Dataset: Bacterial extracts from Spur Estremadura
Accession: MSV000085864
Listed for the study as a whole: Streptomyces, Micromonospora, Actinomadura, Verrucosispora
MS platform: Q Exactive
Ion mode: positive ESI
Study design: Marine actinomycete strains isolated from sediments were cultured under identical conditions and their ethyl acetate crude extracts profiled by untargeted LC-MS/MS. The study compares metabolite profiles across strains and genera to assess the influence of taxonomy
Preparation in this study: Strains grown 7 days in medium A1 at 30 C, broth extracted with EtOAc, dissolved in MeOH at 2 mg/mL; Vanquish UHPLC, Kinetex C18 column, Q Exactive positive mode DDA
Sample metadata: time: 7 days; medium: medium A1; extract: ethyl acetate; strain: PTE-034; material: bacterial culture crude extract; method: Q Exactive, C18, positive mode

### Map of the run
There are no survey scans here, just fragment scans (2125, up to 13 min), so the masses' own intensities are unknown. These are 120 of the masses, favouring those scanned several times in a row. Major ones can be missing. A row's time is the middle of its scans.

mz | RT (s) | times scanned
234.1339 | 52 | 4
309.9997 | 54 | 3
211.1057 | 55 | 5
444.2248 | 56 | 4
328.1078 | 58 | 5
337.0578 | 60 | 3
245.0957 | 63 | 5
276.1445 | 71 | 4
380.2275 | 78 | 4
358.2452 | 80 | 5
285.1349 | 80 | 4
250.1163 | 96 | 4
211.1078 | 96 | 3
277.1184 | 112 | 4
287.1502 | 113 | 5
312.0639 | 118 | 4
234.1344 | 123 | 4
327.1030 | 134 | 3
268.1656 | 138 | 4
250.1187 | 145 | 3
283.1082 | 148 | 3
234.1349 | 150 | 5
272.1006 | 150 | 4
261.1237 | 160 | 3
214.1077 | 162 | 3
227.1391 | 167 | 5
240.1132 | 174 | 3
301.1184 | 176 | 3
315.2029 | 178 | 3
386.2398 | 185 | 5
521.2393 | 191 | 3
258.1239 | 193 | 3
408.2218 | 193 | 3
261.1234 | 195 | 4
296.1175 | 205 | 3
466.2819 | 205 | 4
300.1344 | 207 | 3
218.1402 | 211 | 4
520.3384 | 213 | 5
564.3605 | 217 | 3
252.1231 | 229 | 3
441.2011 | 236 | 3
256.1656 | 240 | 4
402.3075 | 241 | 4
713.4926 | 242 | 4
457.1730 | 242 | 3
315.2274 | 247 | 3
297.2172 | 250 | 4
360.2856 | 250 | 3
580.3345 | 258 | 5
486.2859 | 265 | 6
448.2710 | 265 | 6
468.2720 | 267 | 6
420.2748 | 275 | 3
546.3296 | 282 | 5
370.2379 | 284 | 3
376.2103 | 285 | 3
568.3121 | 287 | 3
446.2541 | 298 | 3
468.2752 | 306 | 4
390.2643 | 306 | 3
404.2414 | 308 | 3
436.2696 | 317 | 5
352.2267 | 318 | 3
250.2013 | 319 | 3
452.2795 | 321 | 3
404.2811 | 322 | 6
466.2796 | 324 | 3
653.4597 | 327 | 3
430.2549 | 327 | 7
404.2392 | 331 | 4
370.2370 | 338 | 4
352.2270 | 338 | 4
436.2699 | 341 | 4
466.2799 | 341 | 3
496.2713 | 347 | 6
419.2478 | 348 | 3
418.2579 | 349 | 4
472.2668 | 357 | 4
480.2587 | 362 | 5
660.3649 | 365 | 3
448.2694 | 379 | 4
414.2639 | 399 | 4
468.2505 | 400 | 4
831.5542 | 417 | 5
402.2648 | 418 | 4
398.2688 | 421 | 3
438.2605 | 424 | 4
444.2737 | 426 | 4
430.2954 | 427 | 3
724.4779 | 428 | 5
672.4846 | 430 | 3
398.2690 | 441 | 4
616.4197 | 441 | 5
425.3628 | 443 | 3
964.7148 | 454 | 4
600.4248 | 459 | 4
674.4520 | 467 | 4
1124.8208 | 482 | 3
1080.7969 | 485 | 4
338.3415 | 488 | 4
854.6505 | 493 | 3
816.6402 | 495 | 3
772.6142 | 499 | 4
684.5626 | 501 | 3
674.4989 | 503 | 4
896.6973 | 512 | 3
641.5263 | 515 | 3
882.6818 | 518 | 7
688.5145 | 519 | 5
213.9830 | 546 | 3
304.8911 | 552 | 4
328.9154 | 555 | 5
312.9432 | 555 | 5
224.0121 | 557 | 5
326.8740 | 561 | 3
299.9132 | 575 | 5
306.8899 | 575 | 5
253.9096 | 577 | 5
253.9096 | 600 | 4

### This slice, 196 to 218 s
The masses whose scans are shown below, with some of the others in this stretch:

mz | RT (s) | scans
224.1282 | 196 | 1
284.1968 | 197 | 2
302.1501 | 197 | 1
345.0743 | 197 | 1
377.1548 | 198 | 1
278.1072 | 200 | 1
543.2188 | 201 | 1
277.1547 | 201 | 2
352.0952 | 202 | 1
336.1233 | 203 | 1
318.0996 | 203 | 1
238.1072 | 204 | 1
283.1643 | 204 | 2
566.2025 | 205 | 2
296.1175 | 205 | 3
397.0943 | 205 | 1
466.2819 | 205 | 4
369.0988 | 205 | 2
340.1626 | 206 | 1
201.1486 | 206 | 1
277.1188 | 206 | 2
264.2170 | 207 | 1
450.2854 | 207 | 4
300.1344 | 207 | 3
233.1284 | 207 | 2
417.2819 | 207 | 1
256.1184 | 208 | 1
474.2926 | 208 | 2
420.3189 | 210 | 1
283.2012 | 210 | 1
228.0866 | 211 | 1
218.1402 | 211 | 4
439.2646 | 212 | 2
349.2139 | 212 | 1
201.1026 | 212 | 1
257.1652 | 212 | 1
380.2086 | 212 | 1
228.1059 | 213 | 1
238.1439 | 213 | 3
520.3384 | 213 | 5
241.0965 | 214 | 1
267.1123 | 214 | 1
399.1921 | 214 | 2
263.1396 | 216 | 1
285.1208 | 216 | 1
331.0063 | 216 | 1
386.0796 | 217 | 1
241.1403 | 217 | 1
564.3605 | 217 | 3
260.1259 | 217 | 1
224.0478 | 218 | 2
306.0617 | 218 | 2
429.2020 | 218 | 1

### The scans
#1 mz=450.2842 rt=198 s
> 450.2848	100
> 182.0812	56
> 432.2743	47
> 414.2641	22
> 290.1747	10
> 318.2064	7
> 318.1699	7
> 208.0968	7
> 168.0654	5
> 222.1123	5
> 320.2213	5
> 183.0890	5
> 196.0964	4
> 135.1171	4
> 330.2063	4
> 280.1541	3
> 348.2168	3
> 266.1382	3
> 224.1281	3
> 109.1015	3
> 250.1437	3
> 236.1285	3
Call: The ion is C25H40NO6+.
Assigned peaks:
109.1015 = C8H13+
135.1171 = C10H15+
168.0654 = C8H10NO3+
182.0812 = C9H12NO3+
196.0964 = C10H14NO3+
208.0968 = C11H14NO3+
222.1123 = C12H16NO3+
224.1281 = C12H18NO3+
236.1285 = C13H18NO3+
250.1437 = C14H20NO3+
266.1382 = C14H20NO4+
280.1541 = C15H22NO4+
290.1747 = C17H24NO3+
318.1699 = C18H24NO4+
318.2064 = C19H28NO3+
320.2213 = C19H30NO3+
330.2063 = C20H28NO3+
348.2168 = C20H30NO4+
414.2641 = C25H36NO4+ loss of 2 H2O
432.2743 = C25H38NO5+ loss of H2O
450.2848 = precursor

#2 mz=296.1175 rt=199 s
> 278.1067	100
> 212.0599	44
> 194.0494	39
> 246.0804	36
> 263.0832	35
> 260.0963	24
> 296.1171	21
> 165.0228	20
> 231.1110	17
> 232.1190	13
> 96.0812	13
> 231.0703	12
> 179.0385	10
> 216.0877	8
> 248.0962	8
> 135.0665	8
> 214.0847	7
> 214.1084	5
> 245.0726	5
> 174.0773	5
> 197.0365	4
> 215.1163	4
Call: Ion formula probably C12H18N5O2S+.
Assigned peaks:
96.0812 = C6H10N+
135.0665 = C6H7N4+
165.0228 = C6H5N4S+
174.0773 = C8H8N5+
179.0385 = C7H7N4S+
194.0494 = C7H8N5S+
212.0599 = C7H10N5OS+ loss of C5H8O
214.1084 = C11H12N5+
216.0877 = C10H10N5O+
231.0703 = C11H11N4S+
231.1110 = C11H13N5O+•
232.1190 = C11H14N5O+ loss of CH4OS
246.0804 = C11H12N5S+
248.0962 = C11H14N5S+ loss of CH4O2
260.0963 = C12H14N5S+ loss of 2 H2O
263.0832 = C11H13N5OS+•
278.1067 = C12H16N5OS+ loss of H2O
296.1171 = precursor

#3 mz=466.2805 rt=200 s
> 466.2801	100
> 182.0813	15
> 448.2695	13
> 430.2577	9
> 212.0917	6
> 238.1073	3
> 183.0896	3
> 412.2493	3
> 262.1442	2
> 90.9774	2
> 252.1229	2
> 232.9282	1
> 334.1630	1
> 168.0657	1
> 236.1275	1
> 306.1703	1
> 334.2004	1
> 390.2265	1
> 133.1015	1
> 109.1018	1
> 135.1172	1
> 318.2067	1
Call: The ion is C25H40NO7+.
Assigned peaks:
109.1018 = C8H13+
133.1015 = C10H13+
135.1172 = C10H15+
168.0657 = C8H10NO3+
182.0813 = C9H12NO3+
183.0896 = C9H13NO3+•
212.0917 = C10H14NO4+
236.1275 = C13H18NO3+
238.1073 = C12H16NO4+
252.1229 = C13H18NO4+
262.1442 = C15H20NO3+
306.1703 = C17H24NO4+
318.2067 = C19H28NO3+
334.2004 = C19H28NO4+
390.2265 = C22H32NO5+ loss of C3H8O2
412.2493 = C25H34NO4+ loss of 3 H2O
430.2577 = C25H36NO5+ loss of 2 H2O
448.2695 = C25H38NO6+ loss of H2O
466.2801 = precursor

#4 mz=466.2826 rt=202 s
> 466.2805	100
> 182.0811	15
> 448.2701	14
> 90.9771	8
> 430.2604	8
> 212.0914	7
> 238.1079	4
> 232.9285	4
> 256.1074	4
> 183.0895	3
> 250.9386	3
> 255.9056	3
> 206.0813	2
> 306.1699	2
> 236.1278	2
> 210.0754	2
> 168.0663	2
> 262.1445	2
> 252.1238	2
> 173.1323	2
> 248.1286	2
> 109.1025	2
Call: Likely formula C25H39NO7 ([M+H]+, ion C25H40NO7+).
Assigned peaks:
168.0663 = C8H10NO3+
173.1323 = C13H17+
182.0811 = C9H12NO3+
183.0895 = C9H13NO3+•
206.0813 = C11H12NO3+
210.0754 = C10H12NO4+
212.0914 = C10H14NO4+
236.1278 = C13H18NO3+
238.1079 = C12H16NO4+
248.1286 = C14H18NO3+
252.1238 = C13H18NO4+
262.1445 = C15H20NO3+
306.1699 = C17H24NO4+
430.2604 = C25H36NO5+ loss of 2 H2O
448.2701 = C25H38NO6+ loss of H2O
466.2805 = precursor

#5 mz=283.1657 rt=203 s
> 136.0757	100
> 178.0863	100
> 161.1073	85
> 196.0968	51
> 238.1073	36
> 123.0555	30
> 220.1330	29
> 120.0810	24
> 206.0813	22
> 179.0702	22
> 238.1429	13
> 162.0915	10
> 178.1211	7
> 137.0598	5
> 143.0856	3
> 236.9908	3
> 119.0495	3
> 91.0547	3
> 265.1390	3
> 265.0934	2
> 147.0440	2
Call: Ion formula probably C14H23N2O4+.
Assigned peaks:
120.0810 = C8H10N+
123.0555 = C6H7N2O+
136.0757 = C8H10NO+
137.0598 = C8H9O2+
161.1073 = C10H13N2+
162.0915 = C10H12NO+
178.0863 = C10H12NO2+
179.0702 = C10H11O3+
196.0968 = C10H14NO3+ loss of C4H9NO
206.0813 = C11H12NO3+
220.1330 = C13H18NO2+ loss of CH5NO2
238.1073 = C12H16NO4+ loss of C2H7N
238.1429 = C13H20NO3+ loss of CH3NO

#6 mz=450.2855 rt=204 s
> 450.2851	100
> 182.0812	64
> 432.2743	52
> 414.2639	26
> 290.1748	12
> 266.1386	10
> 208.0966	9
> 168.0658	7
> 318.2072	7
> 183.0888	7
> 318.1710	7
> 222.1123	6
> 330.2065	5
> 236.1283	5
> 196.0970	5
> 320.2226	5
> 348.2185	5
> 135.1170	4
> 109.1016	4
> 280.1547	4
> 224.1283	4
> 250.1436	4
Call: The ion is C25H40NO6+. Class: Prenol lipids.
Assigned peaks:
109.1016 = C8H13+
135.1170 = C10H15+
168.0658 = C8H10NO3+
182.0812 = C9H12NO3+
183.0888 = C9H13NO3+•
196.0970 = C10H14NO3+
208.0966 = C11H14NO3+
222.1123 = C12H16NO3+
224.1283 = C12H18NO3+
236.1283 = C13H18NO3+
250.1436 = C14H20NO3+
266.1386 = C14H20NO4+
280.1547 = C15H22NO4+
290.1748 = C17H24NO3+
318.1710 = C18H24NO4+
318.2072 = C19H28NO3+
320.2226 = C19H30NO3+
330.2065 = C20H28NO3+
348.2185 = C20H30NO4+
414.2639 = C25H36NO4+ loss of 2 H2O
432.2743 = C25H38NO5+ loss of H2O
450.2851 = precursor

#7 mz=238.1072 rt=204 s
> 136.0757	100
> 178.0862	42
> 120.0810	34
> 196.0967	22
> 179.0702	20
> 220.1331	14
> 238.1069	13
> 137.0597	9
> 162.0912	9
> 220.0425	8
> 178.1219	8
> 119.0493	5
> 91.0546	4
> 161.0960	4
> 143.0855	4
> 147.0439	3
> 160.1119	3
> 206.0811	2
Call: The ion is C12H16NO4+. Class: Carboxylic acids and derivatives.
Assigned peaks:
91.0546 = C7H7+
119.0493 = C8H7O+
120.0810 = C8H10N+
136.0757 = C8H10NO+
137.0597 = C8H9O2+
143.0855 = C11H11+ loss of CH5NO4
161.0960 = C11H13O+ loss of CH3NO3
162.0912 = C10H12NO+ loss of C2H4O3
178.0862 = C10H12NO2+ loss of C2H4O2
179.0702 = C10H11O3+ loss of C2H5NO
196.0967 = C10H14NO3+ loss of C2H2O
238.1069 = precursor

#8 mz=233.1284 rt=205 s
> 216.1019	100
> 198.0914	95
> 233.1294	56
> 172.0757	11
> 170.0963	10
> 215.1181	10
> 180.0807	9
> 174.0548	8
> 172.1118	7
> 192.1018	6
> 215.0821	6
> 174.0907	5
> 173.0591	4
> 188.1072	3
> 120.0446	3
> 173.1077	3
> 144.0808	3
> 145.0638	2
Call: The ion is C13H17N2O2+.
Assigned peaks:
170.0963 = C12H12N+ loss of CH5NO2
172.0757 = C11H10NO+ loss of C2H7NO
172.1118 = C12H14N+ loss of CH3NO2
174.0548 = C10H8NO2+ loss of C3H9N
174.0907 = C11H12NO+ loss of C2H5NO
180.0807 = C13H10N+ loss of 2 H2O + NH3
192.1018 = C11H14NO2+ loss of C2H3N
198.0914 = C13H12NO+ loss of H2O + NH3
215.1181 = C13H15N2O+ loss of H2O
216.1019 = C13H14NO2+ loss of NH3
233.1294 = precursor

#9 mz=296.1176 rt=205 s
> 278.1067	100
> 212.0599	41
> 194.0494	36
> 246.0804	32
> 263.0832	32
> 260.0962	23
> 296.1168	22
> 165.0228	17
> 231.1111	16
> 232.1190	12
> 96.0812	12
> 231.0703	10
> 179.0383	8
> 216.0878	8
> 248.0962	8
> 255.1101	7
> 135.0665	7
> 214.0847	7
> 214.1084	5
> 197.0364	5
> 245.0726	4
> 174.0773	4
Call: Ion formula probably C12H18N5O2S+.
Assigned peaks:
96.0812 = C6H10N+
135.0665 = C6H7N4+
165.0228 = C6H5N4S+
174.0773 = C8H8N5+
179.0383 = C7H7N4S+
194.0494 = C7H8N5S+
212.0599 = C7H10N5OS+ loss of C5H8O
214.1084 = C11H12N5+
216.0878 = C10H10N5O+
231.0703 = C11H11N4S+
231.1111 = C11H13N5O+•
232.1190 = C11H14N5O+ loss of CH4OS
246.0804 = C11H12N5S+
248.0962 = C11H14N5S+ loss of CH4O2
260.0962 = C12H14N5S+ loss of 2 H2O
263.0832 = C11H13N5OS+•
278.1067 = C12H16N5OS+ loss of H2O
296.1168 = precursor

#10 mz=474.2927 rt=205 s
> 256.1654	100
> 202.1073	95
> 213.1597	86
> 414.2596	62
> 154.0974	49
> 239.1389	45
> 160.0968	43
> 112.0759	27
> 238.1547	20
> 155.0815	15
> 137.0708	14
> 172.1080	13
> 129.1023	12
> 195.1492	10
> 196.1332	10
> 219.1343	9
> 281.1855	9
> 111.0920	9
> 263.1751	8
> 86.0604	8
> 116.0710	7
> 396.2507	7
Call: Ion formula probably C21H40N5O7+.
Assigned peaks:
86.0604 = C4H8NO+
111.0920 = C6H11N2+
112.0759 = C6H10NO+
116.0710 = C5H10NO2+
129.1023 = C6H13N2O+
137.0708 = C7H9N2O+
154.0974 = C7H12N3O+
155.0815 = C7H11N2O2+
160.0968 = C7H14NO3+
172.1080 = C7H14N3O2+
195.1492 = C11H19N2O+
196.1332 = C11H18NO2+
202.1073 = C9H16NO4+
213.1597 = C11H21N2O2+
219.1343 = C9H19N2O4+
238.1547 = C12H20N3O2+
239.1389 = C12H19N2O3+
256.1654 = C12H22N3O3+
263.1751 = C15H23N2O2+
281.1855 = C15H25N2O3+
396.2507 = C20H34N3O5+ loss of CH6N2O2
414.2596 = C20H36N3O6+ loss of CH4N2O

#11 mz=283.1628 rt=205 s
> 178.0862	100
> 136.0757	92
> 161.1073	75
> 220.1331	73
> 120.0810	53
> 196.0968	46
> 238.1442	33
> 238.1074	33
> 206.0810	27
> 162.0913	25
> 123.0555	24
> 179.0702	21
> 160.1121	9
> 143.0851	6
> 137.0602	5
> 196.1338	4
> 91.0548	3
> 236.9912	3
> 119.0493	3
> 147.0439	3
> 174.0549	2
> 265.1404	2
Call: No annotation.

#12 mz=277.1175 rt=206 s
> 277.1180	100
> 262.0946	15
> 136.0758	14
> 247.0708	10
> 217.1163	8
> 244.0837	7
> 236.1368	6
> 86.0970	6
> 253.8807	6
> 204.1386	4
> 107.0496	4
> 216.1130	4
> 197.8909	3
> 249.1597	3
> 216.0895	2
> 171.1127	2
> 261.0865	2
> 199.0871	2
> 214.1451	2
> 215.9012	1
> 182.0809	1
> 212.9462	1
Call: Low-mass fragments fit 107.0496 C7H7O+, 86.0970 C5H12N+. Often a marker: 86.0970 (leucine or isoleucine immonium); isomers are possible. Formula candidates: C14H17N2O4+ 0.15.

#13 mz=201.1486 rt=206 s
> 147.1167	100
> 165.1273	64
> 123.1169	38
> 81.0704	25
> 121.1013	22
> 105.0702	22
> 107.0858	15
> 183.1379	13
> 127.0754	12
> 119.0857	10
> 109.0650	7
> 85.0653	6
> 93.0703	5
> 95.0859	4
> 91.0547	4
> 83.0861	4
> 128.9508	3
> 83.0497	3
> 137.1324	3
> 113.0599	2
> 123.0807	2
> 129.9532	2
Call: The ion is C11H21O3+.
Assigned peaks:
81.0704 = C6H9+
85.0653 = C5H9O+
91.0547 = C7H7+
93.0703 = C7H9+
95.0859 = C7H11+
105.0702 = C8H9+
107.0858 = C8H11+
109.0650 = C7H9O+
119.0857 = C9H11+
121.1013 = C9H13+
123.1169 = C9H15+ loss of C2H6O3
127.0754 = C7H11O2+ loss of C4H10O
147.1167 = C11H15+ loss of 3 H2O
165.1273 = C11H17O+ loss of 2 H2O
183.1379 = C11H19O2+ loss of H2O

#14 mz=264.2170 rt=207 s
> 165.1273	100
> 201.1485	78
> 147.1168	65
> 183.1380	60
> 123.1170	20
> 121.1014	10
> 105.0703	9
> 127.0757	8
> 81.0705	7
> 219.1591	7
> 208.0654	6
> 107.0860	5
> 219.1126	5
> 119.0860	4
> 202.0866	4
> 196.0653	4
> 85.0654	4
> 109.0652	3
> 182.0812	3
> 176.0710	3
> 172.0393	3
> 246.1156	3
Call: Ion formula probably C13H30NO4+.
Assigned peaks:
81.0705 = C6H9+
105.0703 = C8H9+
107.0860 = C8H11+
119.0860 = C9H11+
121.1014 = C9H13+
123.1170 = C9H15+
127.0757 = C7H11O2+
147.1168 = C11H15+
165.1273 = C11H17O+
183.1380 = C11H19O2+
201.1485 = C11H21O3+
219.1591 = C11H23O4+ loss of C2H7N

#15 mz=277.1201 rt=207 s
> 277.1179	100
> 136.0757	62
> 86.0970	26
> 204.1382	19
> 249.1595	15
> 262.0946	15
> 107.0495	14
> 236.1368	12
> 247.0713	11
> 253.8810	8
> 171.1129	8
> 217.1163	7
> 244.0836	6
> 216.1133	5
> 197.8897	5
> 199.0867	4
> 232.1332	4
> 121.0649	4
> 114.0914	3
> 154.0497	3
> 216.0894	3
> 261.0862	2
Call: Low-mass fragments fit 107.0495 C7H7O+, 86.0970 C5H12N+. Often a marker: 86.0970 (leucine or isoleucine immonium); isomers are possible.

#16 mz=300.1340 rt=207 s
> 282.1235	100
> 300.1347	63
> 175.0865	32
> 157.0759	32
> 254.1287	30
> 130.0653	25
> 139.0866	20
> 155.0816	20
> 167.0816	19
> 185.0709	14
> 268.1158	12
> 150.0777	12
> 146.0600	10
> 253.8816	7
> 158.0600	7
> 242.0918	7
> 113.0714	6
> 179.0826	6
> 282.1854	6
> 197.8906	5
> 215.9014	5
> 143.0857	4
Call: Tentatively O=C1C2CC3(O)c4ccccc4NC3N2C(=O)C2CCCN12 or a related isomer (C16H17N3O3, [M+H]+). Class: Indoles and derivatives.
Assigned peaks:
113.0714 = C5H9N2O+
130.0653 = C9H8N+
139.0866 = C7H11N2O+
143.0857 = C11H11+
146.0600 = C9H8NO+
155.0816 = C7H11N2O2+
157.0759 = C10H9N2+
158.0600 = C10H8NO+
167.0816 = C8H11N2O2+
175.0865 = C10H11N2O+
179.0826 = C9H11N2O2+
185.0709 = C11H9N2O+
242.0918 = C13H12N3O2+ loss of C3H6O
254.1287 = C15H16N3O+ loss of CH2O2
282.1235 = C16H16N3O2+ loss of H2O
300.1347 = precursor

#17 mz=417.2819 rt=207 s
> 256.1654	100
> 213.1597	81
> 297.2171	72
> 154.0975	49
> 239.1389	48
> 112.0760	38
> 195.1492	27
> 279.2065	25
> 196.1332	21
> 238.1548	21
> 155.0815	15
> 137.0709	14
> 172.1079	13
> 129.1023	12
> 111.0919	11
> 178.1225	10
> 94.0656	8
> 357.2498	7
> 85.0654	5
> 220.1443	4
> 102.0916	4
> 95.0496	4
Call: Low-mass fragments fit 172.1079 C7H14N3O2+, 154.0975 C7H12N3O+, 111.0919 C6H11N2+, 94.0656 C6H8N+, 85.0654 C5H9O+. Formula candidates: C18H37N6O5+ 0.10.

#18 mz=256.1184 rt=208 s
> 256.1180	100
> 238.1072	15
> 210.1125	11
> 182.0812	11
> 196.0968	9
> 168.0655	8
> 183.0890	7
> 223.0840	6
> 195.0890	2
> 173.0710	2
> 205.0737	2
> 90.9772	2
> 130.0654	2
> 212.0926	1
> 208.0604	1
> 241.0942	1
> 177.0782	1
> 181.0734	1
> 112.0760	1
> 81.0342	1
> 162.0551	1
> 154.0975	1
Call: Likely formula C12H17NO5 ([M+H]+, ion C12H18NO5+).
Assigned peaks:
81.0342 = C5H5O+
112.0760 = C6H10NO+
130.0654 = C9H8N+
162.0551 = C9H8NO2+
168.0655 = C8H10NO3+ loss of C4H8O2
182.0812 = C9H12NO3+ loss of C3H6O2
183.0890 = C9H13NO3+•
195.0890 = C10H13NO3+•
196.0968 = C10H14NO3+ loss of C2H4O2
205.0737 = C11H11NO3+•
208.0604 = C10H10NO4+
210.1125 = C11H16NO3+ loss of CH2O2
212.0926 = C10H14NO4+ loss of C2H4O
223.0840 = C11H13NO4+•
238.1072 = C12H16NO4+ loss of H2O
256.1180 = precursor

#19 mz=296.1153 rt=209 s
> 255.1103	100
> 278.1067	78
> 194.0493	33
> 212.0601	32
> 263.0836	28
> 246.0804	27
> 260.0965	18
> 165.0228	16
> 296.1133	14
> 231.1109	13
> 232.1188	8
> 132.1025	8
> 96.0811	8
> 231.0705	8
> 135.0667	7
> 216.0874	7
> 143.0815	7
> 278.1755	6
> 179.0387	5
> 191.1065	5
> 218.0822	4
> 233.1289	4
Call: Low-mass fragments fit 143.0815 C6H11N2O2+, 132.1025 C6H14NO2+, 96.0811 C6H10N+.

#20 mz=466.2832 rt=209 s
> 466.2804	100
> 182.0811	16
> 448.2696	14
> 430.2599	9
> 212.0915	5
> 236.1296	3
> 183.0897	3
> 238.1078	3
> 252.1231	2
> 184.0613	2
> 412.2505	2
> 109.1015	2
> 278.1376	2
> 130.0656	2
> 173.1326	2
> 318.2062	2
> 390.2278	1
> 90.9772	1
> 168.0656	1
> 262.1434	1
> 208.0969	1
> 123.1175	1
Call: Likely formula C25H39NO7 ([M+H]+, ion C25H40NO7+).
Assigned peaks:
109.1015 = C8H13+
123.1175 = C9H15+
130.0656 = C9H8N+
168.0656 = C8H10NO3+
173.1326 = C13H17+
182.0811 = C9H12NO3+
183.0897 = C9H13NO3+•
184.0613 = C8H10NO4+
208.0969 = C11H14NO3+
212.0915 = C10H14NO4+
236.1296 = C13H18NO3+
238.1078 = C12H16NO4+
252.1231 = C13H18NO4+
262.1434 = C15H20NO3+
278.1376 = C15H20NO4+
318.2062 = C19H28NO3+
390.2278 = C22H32NO5+ loss of C3H8O2
412.2505 = C25H34NO4+ loss of 3 H2O
430.2599 = C25H36NO5+ loss of 2 H2O
448.2696 = C25H38NO6+ loss of H2O
466.2804 = precursor

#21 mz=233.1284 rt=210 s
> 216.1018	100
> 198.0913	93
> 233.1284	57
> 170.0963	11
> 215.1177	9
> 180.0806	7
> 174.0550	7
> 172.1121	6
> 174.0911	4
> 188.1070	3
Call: Likely formula C13H16N2O2 ([M+H]+, ion C13H17N2O2+).
Assigned peaks:
170.0963 = C12H12N+ loss of CH5NO2
172.1121 = C12H14N+ loss of CH3NO2
174.0550 = C10H8NO2+ loss of C3H9N
180.0806 = C13H10N+ loss of 2 H2O + NH3
198.0913 = C13H12NO+ loss of H2O + NH3
215.1177 = C13H15N2O+ loss of H2O
216.1018 = C13H14NO2+ loss of NH3
233.1284 = precursor

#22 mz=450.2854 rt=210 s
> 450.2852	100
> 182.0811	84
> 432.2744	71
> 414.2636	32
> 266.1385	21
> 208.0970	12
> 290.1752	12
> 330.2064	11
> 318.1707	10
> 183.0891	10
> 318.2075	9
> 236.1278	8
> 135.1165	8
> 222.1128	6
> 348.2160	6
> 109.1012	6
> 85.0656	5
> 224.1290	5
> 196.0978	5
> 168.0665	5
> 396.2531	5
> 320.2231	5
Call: The ion is C25H40NO6+. Class: Prenol lipids.
Assigned peaks:
85.0656 = C5H9O+
109.1012 = C8H13+
135.1165 = C10H15+
168.0665 = C8H10NO3+
182.0811 = C9H12NO3+
183.0891 = C9H13NO3+•
196.0978 = C10H14NO3+
208.0970 = C11H14NO3+
222.1128 = C12H16NO3+
224.1290 = C12H18NO3+
236.1278 = C13H18NO3+
266.1385 = C14H20NO4+
290.1752 = C17H24NO3+
318.1707 = C18H24NO4+
318.2075 = C19H28NO3+
320.2231 = C19H30NO3+
330.2064 = C20H28NO3+
348.2160 = C20H30NO4+
396.2531 = C25H34NO3+ loss of 3 H2O
414.2636 = C25H36NO4+ loss of 2 H2O
432.2744 = C25H38NO5+ loss of H2O
450.2852 = precursor

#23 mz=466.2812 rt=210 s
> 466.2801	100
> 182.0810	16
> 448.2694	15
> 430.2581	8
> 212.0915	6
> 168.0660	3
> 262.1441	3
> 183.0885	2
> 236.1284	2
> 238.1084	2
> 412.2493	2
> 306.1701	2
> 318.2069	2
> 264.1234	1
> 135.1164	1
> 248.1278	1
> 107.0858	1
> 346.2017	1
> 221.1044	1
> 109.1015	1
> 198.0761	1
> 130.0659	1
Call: Likely formula C25H39NO7 ([M+H]+, ion C25H40NO7+).
Assigned peaks:
107.0858 = C8H11+
109.1015 = C8H13+
130.0659 = C9H8N+
135.1164 = C10H15+
168.0660 = C8H10NO3+
182.0810 = C9H12NO3+
183.0885 = C9H13NO3+•
198.0761 = C9H12NO4+
212.0915 = C10H14NO4+
236.1284 = C13H18NO3+
238.1084 = C12H16NO4+
248.1278 = C14H18NO3+
262.1441 = C15H20NO3+
264.1234 = C14H18NO4+
306.1701 = C17H24NO4+
318.2069 = C19H28NO3+
346.2017 = C20H28NO4+
412.2493 = C25H34NO4+ loss of 3 H2O
430.2581 = C25H36NO5+ loss of 2 H2O
448.2694 = C25H38NO6+ loss of H2O
466.2801 = precursor

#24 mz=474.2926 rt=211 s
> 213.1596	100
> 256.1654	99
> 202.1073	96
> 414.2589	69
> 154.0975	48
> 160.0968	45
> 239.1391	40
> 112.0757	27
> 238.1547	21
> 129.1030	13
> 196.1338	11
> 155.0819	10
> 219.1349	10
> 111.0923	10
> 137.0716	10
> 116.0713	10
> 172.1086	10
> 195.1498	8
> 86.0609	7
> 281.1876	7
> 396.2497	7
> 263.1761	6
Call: Ion formula probably C21H40N5O7+.
Assigned peaks:
86.0609 = C4H8NO+
111.0923 = C6H11N2+
112.0757 = C6H10NO+
116.0713 = C5H10NO2+
129.1030 = C6H13N2O+
137.0716 = C7H9N2O+
154.0975 = C7H12N3O+
155.0819 = C7H11N2O2+
160.0968 = C7H14NO3+
172.1086 = C7H14N3O2+
195.1498 = C11H19N2O+
196.1338 = C11H18NO2+
202.1073 = C9H16NO4+
213.1596 = C11H21N2O2+
219.1349 = C9H19N2O4+
238.1547 = C12H20N3O2+
239.1391 = C12H19N2O3+
256.1654 = C12H22N3O3+
263.1761 = C15H23N2O2+
281.1876 = C15H25N2O3+
396.2497 = C20H34N3O5+ loss of CH6N2O2
414.2589 = C20H36N3O6+ loss of CH4N2O

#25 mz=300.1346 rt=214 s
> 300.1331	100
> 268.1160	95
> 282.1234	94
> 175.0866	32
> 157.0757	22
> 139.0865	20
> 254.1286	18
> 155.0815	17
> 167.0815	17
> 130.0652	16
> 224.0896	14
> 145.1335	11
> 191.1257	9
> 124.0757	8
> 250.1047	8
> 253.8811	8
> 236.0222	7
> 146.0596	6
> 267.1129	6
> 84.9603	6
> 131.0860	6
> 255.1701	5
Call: Likely formula C16H17N3O3 ([M+H]+, ion C16H18N3O3+).
Assigned peaks:
124.0757 = C7H10NO+
130.0652 = C9H8N+
131.0860 = C10H11+
139.0865 = C7H11N2O+
146.0596 = C9H8NO+
155.0815 = C7H11N2O2+
157.0757 = C10H9N2+
167.0815 = C8H11N2O2+
175.0866 = C10H11N2O+
254.1286 = C15H16N3O+ loss of CH2O2
282.1234 = C16H16N3O2+ loss of H2O
300.1331 = precursor
Possible structures for C16H17N3O3 [M+H]+ (probability):
O=C1C2CC3(O)c4ccccc4NC3N2C(=O)C2CCCN12: 10%
not listed: 90%

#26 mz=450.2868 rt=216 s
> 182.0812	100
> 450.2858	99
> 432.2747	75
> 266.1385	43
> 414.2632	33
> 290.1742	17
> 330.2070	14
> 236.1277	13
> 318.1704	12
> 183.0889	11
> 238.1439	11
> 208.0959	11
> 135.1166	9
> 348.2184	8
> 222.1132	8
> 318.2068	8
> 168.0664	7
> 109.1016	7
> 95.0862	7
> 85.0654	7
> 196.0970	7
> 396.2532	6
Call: The ion is C25H40NO6+. Class: Prenol lipids.
Assigned peaks:
85.0654 = C5H9O+
95.0862 = C7H11+
109.1016 = C8H13+
135.1166 = C10H15+
168.0664 = C8H10NO3+
182.0812 = C9H12NO3+
183.0889 = C9H13NO3+•
196.0970 = C10H14NO3+
208.0959 = C11H14NO3+
222.1132 = C12H16NO3+
236.1277 = C13H18NO3+
238.1439 = C13H20NO3+
266.1385 = C14H20NO4+
290.1742 = C17H24NO3+
318.1704 = C18H24NO4+
318.2068 = C19H28NO3+
330.2070 = C20H28NO3+
348.2184 = C20H30NO4+
396.2532 = C25H34NO3+ loss of 3 H2O
414.2632 = C25H36NO4+ loss of 2 H2O
432.2747 = C25H38NO5+ loss of H2O
450.2858 = precursor

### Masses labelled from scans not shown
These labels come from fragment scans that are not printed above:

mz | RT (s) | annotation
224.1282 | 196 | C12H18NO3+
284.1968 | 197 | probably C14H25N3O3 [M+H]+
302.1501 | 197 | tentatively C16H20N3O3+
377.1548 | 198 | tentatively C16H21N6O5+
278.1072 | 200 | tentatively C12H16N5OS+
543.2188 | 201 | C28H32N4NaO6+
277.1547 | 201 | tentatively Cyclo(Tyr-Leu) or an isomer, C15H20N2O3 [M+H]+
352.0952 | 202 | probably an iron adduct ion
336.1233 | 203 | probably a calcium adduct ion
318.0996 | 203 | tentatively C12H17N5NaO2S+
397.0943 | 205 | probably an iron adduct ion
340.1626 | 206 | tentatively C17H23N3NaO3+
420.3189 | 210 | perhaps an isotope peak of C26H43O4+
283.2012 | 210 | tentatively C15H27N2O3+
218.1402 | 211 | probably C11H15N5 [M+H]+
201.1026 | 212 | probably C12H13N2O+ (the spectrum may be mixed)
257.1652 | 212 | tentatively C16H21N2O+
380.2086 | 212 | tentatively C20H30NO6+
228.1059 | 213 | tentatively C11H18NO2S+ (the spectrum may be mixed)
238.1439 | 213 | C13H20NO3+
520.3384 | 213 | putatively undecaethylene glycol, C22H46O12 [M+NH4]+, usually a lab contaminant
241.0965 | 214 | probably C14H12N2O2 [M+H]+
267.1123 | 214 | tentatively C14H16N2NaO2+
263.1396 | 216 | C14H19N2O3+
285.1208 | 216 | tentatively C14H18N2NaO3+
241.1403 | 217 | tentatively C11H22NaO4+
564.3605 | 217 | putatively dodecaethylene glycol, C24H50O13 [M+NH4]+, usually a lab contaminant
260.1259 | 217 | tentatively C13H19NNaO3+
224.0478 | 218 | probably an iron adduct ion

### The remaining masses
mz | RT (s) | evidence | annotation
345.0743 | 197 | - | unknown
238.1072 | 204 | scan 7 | C12H16NO4+
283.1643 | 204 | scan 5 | tentatively C14H23N2O4+
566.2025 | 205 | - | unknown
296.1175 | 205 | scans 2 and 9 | tentatively C12H18N5O2S+
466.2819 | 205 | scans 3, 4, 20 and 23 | probably C25H39NO7 [M+H]+
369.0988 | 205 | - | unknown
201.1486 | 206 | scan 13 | C11H21O3+
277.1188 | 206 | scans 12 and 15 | unknown
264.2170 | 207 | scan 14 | tentatively C13H30NO4+
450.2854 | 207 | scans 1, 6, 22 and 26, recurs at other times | C25H40NO6+ (perhaps background, or a peak's tail)
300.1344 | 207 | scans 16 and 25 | tentatively O=C1C2CC3(O)c4ccccc4NC3N2C(=O)C2CCCN12 or an isomer, C16H17N3O3 [M+H]+
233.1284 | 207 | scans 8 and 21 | probably C13H16N2O2 [M+H]+
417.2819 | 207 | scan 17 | unknown
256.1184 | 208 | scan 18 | probably C12H17NO5 [M+H]+
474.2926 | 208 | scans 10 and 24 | tentatively C21H40N5O7+
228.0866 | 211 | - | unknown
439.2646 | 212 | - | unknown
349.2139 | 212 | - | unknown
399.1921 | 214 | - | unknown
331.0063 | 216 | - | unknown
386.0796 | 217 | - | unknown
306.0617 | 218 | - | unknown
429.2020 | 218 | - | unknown